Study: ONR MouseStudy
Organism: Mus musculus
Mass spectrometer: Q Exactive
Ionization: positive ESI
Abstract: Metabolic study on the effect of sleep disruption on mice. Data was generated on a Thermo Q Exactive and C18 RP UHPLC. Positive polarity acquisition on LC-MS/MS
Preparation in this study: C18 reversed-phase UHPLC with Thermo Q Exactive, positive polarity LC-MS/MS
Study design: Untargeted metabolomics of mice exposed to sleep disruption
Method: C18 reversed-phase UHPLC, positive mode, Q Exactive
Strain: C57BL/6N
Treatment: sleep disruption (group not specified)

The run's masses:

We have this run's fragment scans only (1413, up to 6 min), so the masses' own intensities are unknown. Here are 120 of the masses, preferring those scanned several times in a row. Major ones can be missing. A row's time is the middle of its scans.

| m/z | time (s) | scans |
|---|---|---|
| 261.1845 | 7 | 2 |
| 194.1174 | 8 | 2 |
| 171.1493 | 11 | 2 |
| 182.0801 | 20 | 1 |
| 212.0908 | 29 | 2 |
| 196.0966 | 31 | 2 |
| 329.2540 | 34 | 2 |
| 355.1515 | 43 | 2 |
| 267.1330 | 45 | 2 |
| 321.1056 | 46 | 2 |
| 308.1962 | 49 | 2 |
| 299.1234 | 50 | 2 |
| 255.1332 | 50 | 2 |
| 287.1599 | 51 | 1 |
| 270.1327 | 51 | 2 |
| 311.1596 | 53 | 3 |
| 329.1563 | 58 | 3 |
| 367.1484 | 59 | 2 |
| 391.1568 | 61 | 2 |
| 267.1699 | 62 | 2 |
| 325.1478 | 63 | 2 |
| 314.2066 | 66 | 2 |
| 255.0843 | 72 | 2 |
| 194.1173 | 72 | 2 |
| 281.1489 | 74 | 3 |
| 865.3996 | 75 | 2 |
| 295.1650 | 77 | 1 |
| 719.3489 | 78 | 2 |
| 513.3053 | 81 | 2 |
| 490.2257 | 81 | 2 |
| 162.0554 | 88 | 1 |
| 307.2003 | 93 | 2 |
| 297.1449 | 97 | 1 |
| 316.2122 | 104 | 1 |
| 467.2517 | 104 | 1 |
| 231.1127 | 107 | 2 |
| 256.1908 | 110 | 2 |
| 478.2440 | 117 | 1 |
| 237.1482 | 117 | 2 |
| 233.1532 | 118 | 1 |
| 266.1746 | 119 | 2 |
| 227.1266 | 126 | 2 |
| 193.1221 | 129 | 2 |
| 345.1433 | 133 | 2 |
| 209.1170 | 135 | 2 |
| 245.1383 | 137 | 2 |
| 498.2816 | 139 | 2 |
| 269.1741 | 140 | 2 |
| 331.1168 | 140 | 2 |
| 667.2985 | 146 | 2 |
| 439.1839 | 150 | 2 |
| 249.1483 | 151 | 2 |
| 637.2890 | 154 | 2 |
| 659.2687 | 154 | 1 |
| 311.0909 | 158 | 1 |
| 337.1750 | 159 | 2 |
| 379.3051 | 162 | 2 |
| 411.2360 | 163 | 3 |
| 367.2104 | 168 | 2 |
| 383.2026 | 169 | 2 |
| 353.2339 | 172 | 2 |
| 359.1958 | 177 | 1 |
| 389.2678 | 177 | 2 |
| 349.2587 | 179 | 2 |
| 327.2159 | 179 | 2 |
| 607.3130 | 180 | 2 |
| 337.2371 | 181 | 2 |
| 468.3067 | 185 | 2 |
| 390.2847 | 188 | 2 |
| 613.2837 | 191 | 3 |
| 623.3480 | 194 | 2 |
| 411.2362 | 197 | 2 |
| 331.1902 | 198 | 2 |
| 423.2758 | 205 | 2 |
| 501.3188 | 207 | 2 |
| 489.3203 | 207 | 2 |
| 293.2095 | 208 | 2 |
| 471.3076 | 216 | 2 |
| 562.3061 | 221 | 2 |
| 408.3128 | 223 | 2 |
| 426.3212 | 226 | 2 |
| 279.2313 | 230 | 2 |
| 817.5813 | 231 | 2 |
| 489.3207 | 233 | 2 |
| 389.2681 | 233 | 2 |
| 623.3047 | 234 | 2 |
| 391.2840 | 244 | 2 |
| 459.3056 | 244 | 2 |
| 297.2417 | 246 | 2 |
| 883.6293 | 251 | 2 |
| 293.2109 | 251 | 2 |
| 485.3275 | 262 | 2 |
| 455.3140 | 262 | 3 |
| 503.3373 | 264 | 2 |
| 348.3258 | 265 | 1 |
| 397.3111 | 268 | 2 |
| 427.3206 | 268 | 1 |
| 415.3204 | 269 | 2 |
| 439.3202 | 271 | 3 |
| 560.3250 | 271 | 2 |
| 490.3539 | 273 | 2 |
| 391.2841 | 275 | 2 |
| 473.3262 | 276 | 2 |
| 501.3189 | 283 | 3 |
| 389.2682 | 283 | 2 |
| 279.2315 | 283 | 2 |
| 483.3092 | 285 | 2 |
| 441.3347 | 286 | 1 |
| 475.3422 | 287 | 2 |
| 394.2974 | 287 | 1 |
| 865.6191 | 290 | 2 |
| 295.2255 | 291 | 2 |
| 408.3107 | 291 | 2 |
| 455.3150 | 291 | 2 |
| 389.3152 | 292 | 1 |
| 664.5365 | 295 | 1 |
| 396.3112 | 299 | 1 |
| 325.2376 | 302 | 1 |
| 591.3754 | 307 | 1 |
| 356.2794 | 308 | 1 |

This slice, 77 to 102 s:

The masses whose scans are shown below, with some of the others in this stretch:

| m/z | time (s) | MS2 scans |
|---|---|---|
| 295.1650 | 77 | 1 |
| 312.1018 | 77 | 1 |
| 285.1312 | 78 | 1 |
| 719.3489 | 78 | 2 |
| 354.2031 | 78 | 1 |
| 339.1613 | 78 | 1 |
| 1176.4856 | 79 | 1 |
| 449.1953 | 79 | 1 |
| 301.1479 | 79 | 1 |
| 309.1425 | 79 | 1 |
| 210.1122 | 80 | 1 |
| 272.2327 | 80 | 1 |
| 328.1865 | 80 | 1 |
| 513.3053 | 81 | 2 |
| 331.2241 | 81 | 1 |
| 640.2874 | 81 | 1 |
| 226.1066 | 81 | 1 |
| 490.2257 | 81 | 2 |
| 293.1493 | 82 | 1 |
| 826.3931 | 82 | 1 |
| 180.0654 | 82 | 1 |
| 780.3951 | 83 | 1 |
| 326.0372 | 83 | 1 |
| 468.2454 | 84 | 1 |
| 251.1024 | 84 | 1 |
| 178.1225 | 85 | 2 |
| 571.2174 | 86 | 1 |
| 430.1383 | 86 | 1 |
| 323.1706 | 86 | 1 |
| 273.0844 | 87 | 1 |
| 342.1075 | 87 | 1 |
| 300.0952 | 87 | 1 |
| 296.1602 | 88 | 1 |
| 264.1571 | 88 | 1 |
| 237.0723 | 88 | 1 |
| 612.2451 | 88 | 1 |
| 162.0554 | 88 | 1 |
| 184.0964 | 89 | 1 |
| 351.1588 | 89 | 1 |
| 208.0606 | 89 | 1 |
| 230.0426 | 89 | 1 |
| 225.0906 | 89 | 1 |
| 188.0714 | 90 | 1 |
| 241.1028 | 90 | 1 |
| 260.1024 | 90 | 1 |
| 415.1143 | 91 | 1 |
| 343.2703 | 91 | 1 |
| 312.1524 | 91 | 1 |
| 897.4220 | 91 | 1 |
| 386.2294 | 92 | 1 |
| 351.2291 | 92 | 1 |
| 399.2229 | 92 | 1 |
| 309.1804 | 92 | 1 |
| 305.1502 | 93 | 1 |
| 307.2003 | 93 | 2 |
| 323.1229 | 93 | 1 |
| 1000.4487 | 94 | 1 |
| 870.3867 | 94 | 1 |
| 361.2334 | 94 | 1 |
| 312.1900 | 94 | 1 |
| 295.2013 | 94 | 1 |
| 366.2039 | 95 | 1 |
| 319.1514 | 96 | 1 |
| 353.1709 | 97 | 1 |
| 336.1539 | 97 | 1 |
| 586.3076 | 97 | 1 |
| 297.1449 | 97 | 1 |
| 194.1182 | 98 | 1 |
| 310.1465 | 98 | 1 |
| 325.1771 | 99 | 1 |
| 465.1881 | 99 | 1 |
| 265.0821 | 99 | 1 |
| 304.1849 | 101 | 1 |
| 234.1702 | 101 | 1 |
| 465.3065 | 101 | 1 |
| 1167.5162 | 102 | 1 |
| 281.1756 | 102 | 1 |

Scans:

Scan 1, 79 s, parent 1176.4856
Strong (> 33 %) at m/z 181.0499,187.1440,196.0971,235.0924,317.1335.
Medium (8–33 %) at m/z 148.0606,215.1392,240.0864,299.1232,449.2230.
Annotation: Unknown.

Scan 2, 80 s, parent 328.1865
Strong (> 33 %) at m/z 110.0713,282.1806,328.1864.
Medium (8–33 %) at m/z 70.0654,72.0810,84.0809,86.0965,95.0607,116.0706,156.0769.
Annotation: C15H26N3O5+; most likely C15H25N3O5 as [M+H]+. No structure assigned. (p = 0.86). Likely class: Carboxylic acids and derivatives.
Chance of each structure for C15H25N3O5 [M+H]+: O=C(CCCCCCC(O)CO)NC(Cc1cnc[nH]1)C(=O)O (in silico) (11%); something else (89%)
Assigned peaks: 70.0654 = C4H8N+; 72.0810 = C4H10N+; 84.0809 = C5H10N+; 86.0965 = C5H12N+; 95.0607 = C5H7N2+; 110.0713 = C5H8N3+; 116.0706 = C5H10NO2+; 156.0769 = C6H10N3O2+; 282.1806 = C14H24N3O3+ loss of CH2O2; 328.1864 = C15H26N3O5+ (precursor)

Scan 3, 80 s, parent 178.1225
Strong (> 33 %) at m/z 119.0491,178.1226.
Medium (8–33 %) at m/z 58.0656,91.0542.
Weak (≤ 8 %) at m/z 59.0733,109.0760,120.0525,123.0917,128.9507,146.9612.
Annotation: Ion formula C11H16NO+; adduct and structure open. (p = 1.00).
Chance of each structure for C11H16NO [M]+: (3-formylphenyl)methyl-trimethylazanium, C[N+](C)(C)Cc1cccc(C=O)c1 (18%); (2-formylphenyl)methyl-trimethylazanium, C[N+](C)(C)Cc1ccccc1C=O (18%); trimethyl(phenacyl)azanium, C[N+](C)(C)CC(=O)c1ccccc1 (16%); (4-formylphenyl)methyl-trimethylazanium, C[N+](C)(C)Cc1ccc(C=O)cc1 (4%); something else (44%)
Assigned peaks: 58.0656 = C3H8N+; 91.0542 = C7H7+ loss of C4H9NO; 119.0491 = C8H7O+ loss of C3H9N; 178.1226 = C11H16NO+ (precursor)

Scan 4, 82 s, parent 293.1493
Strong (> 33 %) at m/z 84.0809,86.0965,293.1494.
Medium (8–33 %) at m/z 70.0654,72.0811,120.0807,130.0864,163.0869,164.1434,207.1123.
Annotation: Best ion formula, uncertain: C15H21N2O4+. (p = 0.54).
Assigned peaks: 70.0654 = C4H8N+; 72.0811 = C4H10N+; 84.0809 = C5H10N+; 86.0965 = C5H12N+; 120.0807 = C8H10N+; 130.0864 = C6H12NO2+; 163.0869 = C9H11N2O+; 164.1434 = C11H18N+; 207.1123 = C11H15N2O2+ loss of C4H6O2; 293.1494 = C15H21N2O4+ (precursor)

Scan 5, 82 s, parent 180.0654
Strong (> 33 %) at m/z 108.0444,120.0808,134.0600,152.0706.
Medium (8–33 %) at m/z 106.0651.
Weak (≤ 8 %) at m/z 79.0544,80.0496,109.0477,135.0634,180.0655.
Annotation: Ion formula C9H10NO3+; adduct and structure open. (p = 0.99).
Assigned peaks: 79.0544 = C6H7+; 80.0496 = C5H6N+; 106.0651 = C7H8N+ loss of C2H2O3; 108.0444 = C6H6NO+ loss of C3H4O2; 134.0600 = C8H8NO+ loss of CH2O2; 152.0706 = C8H10NO2+ loss of CO; 180.0655 = C9H10NO3+ (precursor)

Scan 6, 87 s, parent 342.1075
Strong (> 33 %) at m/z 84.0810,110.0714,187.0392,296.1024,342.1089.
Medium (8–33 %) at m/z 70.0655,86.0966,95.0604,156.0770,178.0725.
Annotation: C17H16N3O5+; most likely C17H15N3O5 as [M+H]+. No structure assigned. (p = 0.73).
Assigned peaks: 70.0655 = C4H8N+; 84.0810 = C5H10N+; 95.0604 = C5H7N2+; 110.0714 = C5H8N3+; 156.0770 = C6H10N3O2+; 187.0392 = C11H7O3+; 296.1024 = C16H14N3O3+ loss of CH2O2; 342.1089 = C17H16N3O5+ (precursor)

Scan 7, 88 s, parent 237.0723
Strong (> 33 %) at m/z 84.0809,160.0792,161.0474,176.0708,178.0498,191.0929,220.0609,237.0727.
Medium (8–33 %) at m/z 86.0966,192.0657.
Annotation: No annotation.

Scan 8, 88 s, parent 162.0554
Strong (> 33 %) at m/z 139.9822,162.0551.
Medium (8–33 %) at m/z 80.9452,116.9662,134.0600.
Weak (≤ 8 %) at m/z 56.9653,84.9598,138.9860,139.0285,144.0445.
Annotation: Ion formula C9H8NO2+; adduct and structure open. Possibly formed in the source. Much of the strong signal is not assigned to this ion.

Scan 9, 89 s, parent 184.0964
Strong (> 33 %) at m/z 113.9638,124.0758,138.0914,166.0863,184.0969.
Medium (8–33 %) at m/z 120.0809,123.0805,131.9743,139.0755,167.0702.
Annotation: C9H14NO3+; most likely C9H13NO3 as [M+H]+. No structure assigned. (p = 0.84).
Assigned peaks: 120.0809 = C8H10N+ loss of CH2O2 + H2O; 123.0805 = C8H11O+ loss of CH3NO2; 124.0758 = C7H10NO+ loss of C2H4O2; 138.0914 = C8H12NO+ loss of CH2O2; 139.0755 = C8H11O2+ loss of CH3NO; 166.0863 = C9H12NO2+ loss of H2O; 167.0702 = C9H11O3+ loss of NH3; 184.0969 = C9H14NO3+ (precursor)

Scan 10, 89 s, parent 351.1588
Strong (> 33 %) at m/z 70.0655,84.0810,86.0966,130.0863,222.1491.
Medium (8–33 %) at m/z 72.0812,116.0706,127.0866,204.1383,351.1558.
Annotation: By mass alone: 130.0863 C6H12NO2+, 127.0866 C6H11N2O+, 116.0706 C5H10NO2+, 86.0966 C5H12N+, 84.0810 C5H10N+, 72.0812 C4H10N+, 70.0655 C4H8N+. Often a marker: 86.0966 (leucine or isoleucine immonium), 84.0810 (lysine or pipecolate immonium), 70.0655 (proline immonium); isomers are possible.

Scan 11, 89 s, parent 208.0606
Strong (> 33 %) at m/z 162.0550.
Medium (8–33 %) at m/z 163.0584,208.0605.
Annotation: C10H10NO4+; most likely C10H9NO4 as [M+H]+. No structure assigned. (p = 0.97).
Assigned peaks: 162.0550 = C9H8NO2+ loss of CH2O2; 208.0605 = C10H10NO4+ (precursor)

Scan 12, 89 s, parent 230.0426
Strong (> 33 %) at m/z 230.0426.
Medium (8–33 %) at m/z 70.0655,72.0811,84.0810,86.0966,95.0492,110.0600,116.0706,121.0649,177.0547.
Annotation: Appears at about the same time as scan 11, and the two masses fit one molecule, C10H9NO4, as [M+H]+ there and [M+Na]+ here. So this ion is probably C10H9NNaO4+.

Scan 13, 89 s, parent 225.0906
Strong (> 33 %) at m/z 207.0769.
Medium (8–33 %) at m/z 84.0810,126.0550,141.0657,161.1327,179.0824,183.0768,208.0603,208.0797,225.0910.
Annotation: Best ion formula, uncertain: C15H13O2+. This spectrum alone may not be enough to confirm it.

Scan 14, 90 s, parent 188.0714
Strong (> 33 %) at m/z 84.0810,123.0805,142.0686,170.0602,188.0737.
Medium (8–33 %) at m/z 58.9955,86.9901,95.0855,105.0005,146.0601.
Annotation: Losses from the precursor: H2O to 170.0602, C2H2O to 146.0601. By mass alone: 123.0805 C8H11O+.

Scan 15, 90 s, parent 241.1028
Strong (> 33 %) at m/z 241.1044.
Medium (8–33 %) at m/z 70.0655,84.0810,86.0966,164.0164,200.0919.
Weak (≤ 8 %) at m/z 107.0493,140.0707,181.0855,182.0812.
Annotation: By mass alone: 70.0655 C4H8N+. Often a marker: 70.0655 (proline immonium); isomers are possible.

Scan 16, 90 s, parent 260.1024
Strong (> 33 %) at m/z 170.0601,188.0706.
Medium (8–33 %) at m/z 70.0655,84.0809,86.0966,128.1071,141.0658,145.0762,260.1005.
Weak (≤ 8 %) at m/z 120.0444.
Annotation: Best ion formula, uncertain: C13H14N3O3+. This scan alone may not settle the call. (p = 0.90).
Assigned peaks: 70.0655 = C4H8N+; 84.0809 = C5H10N+; 120.0444 = C7H6NO+; 141.0658 = C6H9N2O2+; 145.0762 = C9H9N2+; 170.0601 = C11H8NO+ loss of C2H6N2O2; 188.0706 = C11H10NO2+ loss of C2H4N2O; 260.1005 = C13H14N3O3+ (precursor)

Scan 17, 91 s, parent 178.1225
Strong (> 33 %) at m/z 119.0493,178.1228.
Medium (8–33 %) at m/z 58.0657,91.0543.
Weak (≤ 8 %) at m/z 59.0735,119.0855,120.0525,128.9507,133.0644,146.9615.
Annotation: Ion formula C11H16NO+; adduct and structure open. (p = 1.00). Likely class: Benzene and substituted derivatives.
Chance of each structure for C11H16NO [M]+: (3-formylphenyl)methyl-trimethylazanium, C[N+](C)(C)Cc1cccc(C=O)c1 (34%); (2-formylphenyl)methyl-trimethylazanium, C[N+](C)(C)Cc1ccccc1C=O (27%); trimethyl(phenacyl)azanium, C[N+](C)(C)CC(=O)c1ccccc1 (16%); (4-formylphenyl)methyl-trimethylazanium, C[N+](C)(C)Cc1ccc(C=O)cc1 (4%); something else (19%)
Assigned peaks: 58.0657 = C3H8N+; 91.0543 = C7H7+ loss of C4H9NO; 119.0493 = C8H7O+ loss of C3H9N; 178.1228 = C11H16NO+ (precursor)

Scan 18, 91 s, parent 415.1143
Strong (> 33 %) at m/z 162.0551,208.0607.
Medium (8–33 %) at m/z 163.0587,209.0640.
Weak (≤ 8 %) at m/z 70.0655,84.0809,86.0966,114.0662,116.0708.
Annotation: Appears at about the same time as scan 11, and together they fit one molecule, C10H9NO4, as [M+H]+ there and [2M+H]+ here. That would make the ion C20H19N2O8+.
Assigned peaks: 70.0655 = C4H8N+; 84.0809 = C5H10N+; 116.0708 = C5H10NO2+; 162.0551 = C9H8NO2+; 208.0607 = C10H10NO4+

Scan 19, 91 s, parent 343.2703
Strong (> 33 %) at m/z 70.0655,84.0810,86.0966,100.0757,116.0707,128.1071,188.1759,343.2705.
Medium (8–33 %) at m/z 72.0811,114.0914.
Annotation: C17H35N4O3+; most likely C17H34N4O3 as [M+H]+. No structure assigned. (p = 0.78).
Assigned peaks: 70.0655 = C4H8N+; 72.0811 = C4H10N+; 84.0810 = C5H10N+; 86.0966 = C5H12N+; 100.0757 = C5H10NO+; 114.0914 = C6H12NO+; 116.0707 = C5H10NO2+; 128.1071 = C7H14NO+; 188.1759 = C9H22N3O+; 343.2705 = C17H35N4O3+ (precursor)

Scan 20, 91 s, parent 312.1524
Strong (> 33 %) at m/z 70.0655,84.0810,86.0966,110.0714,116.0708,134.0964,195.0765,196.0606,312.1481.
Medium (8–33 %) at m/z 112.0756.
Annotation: By mass alone: 134.0964 C9H12N+, 116.0708 C5H10NO2+, 86.0966 C5H12N+, 84.0810 C5H10N+, 70.0655 C4H8N+. Often a marker: 86.0966 (leucine or isoleucine immonium), 84.0810 (lysine or pipecolate immonium), 70.0655 (proline immonium); isomers are possible.

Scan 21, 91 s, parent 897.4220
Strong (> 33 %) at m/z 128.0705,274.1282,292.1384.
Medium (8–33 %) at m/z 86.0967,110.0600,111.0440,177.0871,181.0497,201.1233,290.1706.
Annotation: By mass alone: 111.0440 C6H7O2+, 86.0967 C5H12N+. Often a marker: 86.0967 (leucine or isoleucine immonium); isomers are possible.

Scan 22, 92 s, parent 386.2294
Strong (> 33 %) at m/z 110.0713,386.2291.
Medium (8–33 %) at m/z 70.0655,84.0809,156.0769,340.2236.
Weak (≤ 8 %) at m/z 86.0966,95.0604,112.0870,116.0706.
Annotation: Best ion formula, uncertain: C18H32N3O6+. (p = 0.74).
Assigned peaks: 70.0655 = C4H8N+; 84.0809 = C5H10N+; 86.0966 = C5H12N+; 95.0604 = C5H7N2+; 110.0713 = C5H8N3+; 112.0870 = C5H10N3+; 116.0706 = C5H10NO2+; 156.0769 = C6H10N3O2+; 340.2236 = C17H30N3O4+ loss of CH2O2; 386.2291 = C18H32N3O6+ (precursor)

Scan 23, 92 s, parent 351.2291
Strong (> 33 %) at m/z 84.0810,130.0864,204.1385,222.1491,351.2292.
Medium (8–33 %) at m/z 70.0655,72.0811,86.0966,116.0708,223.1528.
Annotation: Best ion formula, uncertain: C19H31N2O4+. This scan alone may not settle the call. (p = 0.68).
Assigned peaks: 70.0655 = C4H8N+; 72.0811 = C4H10N+; 84.0810 = C5H10N+; 86.0966 = C5H12N+; 116.0708 = C5H10NO2+; 130.0864 = C6H12NO2+; 204.1385 = C13H18NO+; 222.1491 = C13H20NO2+; 351.2292 = C19H31N2O4+ (precursor)

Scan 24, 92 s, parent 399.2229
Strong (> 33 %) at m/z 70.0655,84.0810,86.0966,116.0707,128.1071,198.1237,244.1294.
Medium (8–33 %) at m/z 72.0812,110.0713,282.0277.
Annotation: C18H31N4O6+; most likely C18H30N4O6 as [M+H]+. No structure assigned. (p = 0.77).
Assigned peaks: 70.0655 = C4H8N+; 72.0812 = C4H10N+; 84.0810 = C5H10N+; 86.0966 = C5H12N+; 110.0713 = C5H8N3+; 116.0707 = C5H10NO2+; 128.1071 = C7H14NO+; 198.1237 = C9H16N3O2+; 244.1294 = C10H18N3O4+

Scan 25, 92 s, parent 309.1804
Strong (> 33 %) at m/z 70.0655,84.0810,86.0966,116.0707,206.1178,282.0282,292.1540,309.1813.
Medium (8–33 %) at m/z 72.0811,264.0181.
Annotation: Ion formula C16H25N2O4+; adduct and structure open. (p = 0.98).
Assigned peaks: 70.0655 = C4H8N+; 72.0811 = C4H10N+; 84.0810 = C5H10N+; 86.0966 = C5H12N+; 116.0707 = C5H10NO2+; 206.1178 = C12H16NO2+; 292.1540 = C16H22NO4+ loss of NH3; 309.1813 = C16H25N2O4+ (precursor)

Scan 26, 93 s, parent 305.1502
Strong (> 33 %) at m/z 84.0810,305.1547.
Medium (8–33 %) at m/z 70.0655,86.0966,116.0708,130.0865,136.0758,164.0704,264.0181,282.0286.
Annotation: By mass alone: 136.0758 C8H10NO+, 130.0865 C6H12NO2+, 116.0708 C5H10NO2+, 86.0966 C5H12N+, 84.0810 C5H10N+, 70.0655 C4H8N+. Often a marker: 136.0758 (tyrosine immonium), 86.0966 (leucine or isoleucine immonium), 84.0810 (lysine or pipecolate immonium); isomers are possible.

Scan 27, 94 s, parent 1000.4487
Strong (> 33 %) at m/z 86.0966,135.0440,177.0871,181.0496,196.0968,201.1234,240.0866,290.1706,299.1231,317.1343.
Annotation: Best ion formula, uncertain: C38H70N11O16S2+. This ion alone may not settle the call. (p = 0.67).
Assigned peaks: 86.0966 = C5H12N+; 177.0871 = C6H13N2O4+; 201.1234 = C9H17N2O3+

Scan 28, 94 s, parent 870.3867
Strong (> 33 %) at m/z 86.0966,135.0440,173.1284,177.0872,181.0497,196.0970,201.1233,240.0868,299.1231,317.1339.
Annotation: By mass alone: 86.0966 C5H12N+. Often a marker: 86.0966 (leucine or isoleucine immonium); isomers are possible.

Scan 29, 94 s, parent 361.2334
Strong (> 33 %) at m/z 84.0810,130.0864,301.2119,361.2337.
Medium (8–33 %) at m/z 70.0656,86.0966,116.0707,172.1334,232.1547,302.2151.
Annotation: C17H33N2O6+; most likely C17H32N2O6 as [M+H]+. No structure assigned. (p = 0.77).
Assigned peaks: 70.0656 = C4H8N+; 84.0810 = C5H10N+; 86.0966 = C5H12N+; 116.0707 = C5H10NO2+; 130.0864 = C6H12NO2+; 172.1334 = C9H18NO2+; 232.1547 = C11H22NO4+; 301.2119 = C15H29N2O4+ loss of C2H4O2; 361.2337 = C17H33N2O6+ (precursor)

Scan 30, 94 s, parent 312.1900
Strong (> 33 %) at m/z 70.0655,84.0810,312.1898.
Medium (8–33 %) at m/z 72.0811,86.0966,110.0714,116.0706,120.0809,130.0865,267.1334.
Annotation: C15H26N3O4+; most likely C15H25N3O4 as [M+H]+. No structure assigned. This scan alone may not settle the call. (p = 0.80).
Assigned peaks: 70.0655 = C4H8N+; 72.0811 = C4H10N+; 84.0810 = C5H10N+; 86.0966 = C5H12N+; 110.0714 = C5H8N3+; 116.0706 = C5H10NO2+; 120.0809 = C8H10N+; 130.0865 = C6H12NO2+; 267.1334 = C13H19N2O4+ loss of C2H7N; 312.1898 = C15H26N3O4+ (precursor)

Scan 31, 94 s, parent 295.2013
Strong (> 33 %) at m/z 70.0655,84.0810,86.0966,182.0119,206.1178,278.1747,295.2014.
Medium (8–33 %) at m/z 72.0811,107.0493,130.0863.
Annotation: Best ion formula, uncertain: C16H27N2O3+. (p = 0.50).
Assigned peaks: 70.0655 = C4H8N+; 72.0811 = C4H10N+; 84.0810 = C5H10N+; 86.0966 = C5H12N+; 107.0493 = C7H7O+; 130.0863 = C6H12NO2+; 206.1178 = C12H16NO2+ loss of C4H11NO; 278.1747 = C16H24NO3+ loss of NH3; 295.2014 = C16H27N2O3+ (precursor)

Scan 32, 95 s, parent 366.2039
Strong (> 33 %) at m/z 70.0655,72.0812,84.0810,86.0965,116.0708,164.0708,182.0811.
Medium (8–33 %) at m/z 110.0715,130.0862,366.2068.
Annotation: C18H28N3O5+; most likely C18H27N3O5 as [M+H]+. No structure assigned. This scan alone may not settle the call. (p = 0.72).
Assigned peaks: 70.0655 = C4H8N+; 72.0812 = C4H10N+; 84.0810 = C5H10N+; 86.0965 = C5H12N+; 110.0715 = C5H8N3+; 116.0708 = C5H10NO2+; 130.0862 = C6H12NO2+; 164.0708 = C9H10NO2+; 182.0811 = C9H12NO3+

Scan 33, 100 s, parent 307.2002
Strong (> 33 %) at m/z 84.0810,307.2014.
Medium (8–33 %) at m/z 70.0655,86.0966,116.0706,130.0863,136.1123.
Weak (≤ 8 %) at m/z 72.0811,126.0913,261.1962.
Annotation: C17H27N2O3+; most likely C17H26N2O3 as [M+H]+. No structure assigned. (p = 0.78).
Chance of each structure for C17H26N2O3 [M+H]+: CC(=O)NC(CCCCNCCCc1ccccc1)C(=O)O (in silico) (15%); something else (85%)
Assigned peaks: 70.0655 = C4H8N+; 72.0811 = C4H10N+; 84.0810 = C5H10N+; 86.0966 = C5H12N+; 116.0706 = C5H10NO2+; 126.0913 = C7H12NO+; 130.0863 = C6H12NO2+; 136.1123 = C9H14N+; 261.1962 = C16H25N2O+ loss of CH2O2; 307.2014 = C17H27N2O3+ (precursor)

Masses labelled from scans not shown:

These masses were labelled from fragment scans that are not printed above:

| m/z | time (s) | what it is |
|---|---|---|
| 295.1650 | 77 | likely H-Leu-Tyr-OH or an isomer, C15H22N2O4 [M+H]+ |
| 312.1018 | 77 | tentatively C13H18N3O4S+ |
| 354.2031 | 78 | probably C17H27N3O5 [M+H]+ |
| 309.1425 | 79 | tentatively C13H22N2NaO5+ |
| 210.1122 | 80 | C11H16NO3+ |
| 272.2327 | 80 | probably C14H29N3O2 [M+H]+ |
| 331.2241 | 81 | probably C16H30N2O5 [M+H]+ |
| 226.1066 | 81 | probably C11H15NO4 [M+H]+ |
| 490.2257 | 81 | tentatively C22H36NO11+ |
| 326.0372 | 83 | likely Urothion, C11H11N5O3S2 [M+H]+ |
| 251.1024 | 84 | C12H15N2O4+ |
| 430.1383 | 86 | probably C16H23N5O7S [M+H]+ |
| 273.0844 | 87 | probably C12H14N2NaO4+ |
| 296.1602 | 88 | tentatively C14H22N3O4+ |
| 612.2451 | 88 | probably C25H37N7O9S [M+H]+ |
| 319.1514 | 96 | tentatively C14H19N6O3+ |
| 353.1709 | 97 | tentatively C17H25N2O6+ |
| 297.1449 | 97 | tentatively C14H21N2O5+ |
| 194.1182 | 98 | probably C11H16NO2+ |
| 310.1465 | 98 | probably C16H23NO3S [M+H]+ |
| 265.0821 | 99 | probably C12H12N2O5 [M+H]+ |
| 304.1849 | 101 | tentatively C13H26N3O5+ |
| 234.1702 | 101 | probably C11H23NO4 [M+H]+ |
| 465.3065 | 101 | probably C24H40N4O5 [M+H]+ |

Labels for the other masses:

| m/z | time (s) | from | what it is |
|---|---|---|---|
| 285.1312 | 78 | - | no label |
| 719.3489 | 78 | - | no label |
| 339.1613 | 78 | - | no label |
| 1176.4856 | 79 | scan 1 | no label |
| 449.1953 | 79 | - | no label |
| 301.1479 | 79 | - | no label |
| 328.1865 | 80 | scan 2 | probably C15H25N3O5 [M+H]+ |
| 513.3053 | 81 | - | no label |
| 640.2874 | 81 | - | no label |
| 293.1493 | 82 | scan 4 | tentatively C15H21N2O4+ |
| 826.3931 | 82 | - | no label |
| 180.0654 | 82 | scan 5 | C9H10NO3+ |
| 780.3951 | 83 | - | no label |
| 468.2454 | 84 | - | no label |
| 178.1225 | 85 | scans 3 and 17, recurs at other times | C11H16NO+ (perhaps background, or a peak's tail) |
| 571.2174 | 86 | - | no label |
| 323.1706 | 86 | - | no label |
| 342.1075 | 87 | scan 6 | probably C17H15N3O5 [M+H]+ |
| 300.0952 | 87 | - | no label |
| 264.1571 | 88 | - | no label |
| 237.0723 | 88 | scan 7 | no label |
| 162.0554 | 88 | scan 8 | probably C9H8NO2+ (the spectrum may be mixed) |
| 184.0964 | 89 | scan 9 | probably C9H13NO3 [M+H]+ |
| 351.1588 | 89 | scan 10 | no label |
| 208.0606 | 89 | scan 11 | probably C10H9NO4 [M+H]+ |
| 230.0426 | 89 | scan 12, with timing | probably [M+Na]+ of the molecule that gives 208.0606 (C10H9NO4) |
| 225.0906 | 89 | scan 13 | tentatively C15H13O2+ |
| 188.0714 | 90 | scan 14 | no label |
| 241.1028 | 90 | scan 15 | no label |
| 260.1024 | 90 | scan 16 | tentatively C13H14N3O3+ |
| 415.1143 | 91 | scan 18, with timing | probably [2M+H]+ of the molecule that gives 208.0606 (C10H9NO4) |
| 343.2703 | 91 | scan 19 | probably C17H34N4O3 [M+H]+ |
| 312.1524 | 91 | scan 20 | no label |
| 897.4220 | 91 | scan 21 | no label |
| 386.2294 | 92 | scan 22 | tentatively C18H32N3O6+ |
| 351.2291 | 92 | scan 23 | tentatively C19H31N2O4+ |
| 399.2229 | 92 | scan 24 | probably C18H30N4O6 [M+H]+ |
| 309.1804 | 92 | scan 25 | C16H25N2O4+ |
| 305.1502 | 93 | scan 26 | no label |
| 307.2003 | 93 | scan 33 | probably C17H26N2O3 [M+H]+ |
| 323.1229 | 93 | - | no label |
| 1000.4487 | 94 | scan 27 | tentatively C38H70N11O16S2+ |
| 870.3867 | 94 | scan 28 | no label |
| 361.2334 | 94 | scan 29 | probably C17H32N2O6 [M+H]+ |
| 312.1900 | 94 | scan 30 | probably C15H25N3O4 [M+H]+ |
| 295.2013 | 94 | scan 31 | tentatively C16H27N2O3+ |
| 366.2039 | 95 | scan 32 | probably C18H27N3O5 [M+H]+ |
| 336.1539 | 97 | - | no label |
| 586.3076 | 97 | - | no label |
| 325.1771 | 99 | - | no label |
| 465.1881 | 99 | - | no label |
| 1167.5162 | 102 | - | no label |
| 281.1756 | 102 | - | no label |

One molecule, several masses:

- At 89 s, 3 masses probably come from one molecule, C10H9NO4: 208.0606 [M+H]+, 230.0426 [M+Na]+ and 415.1143 [2M+H]+.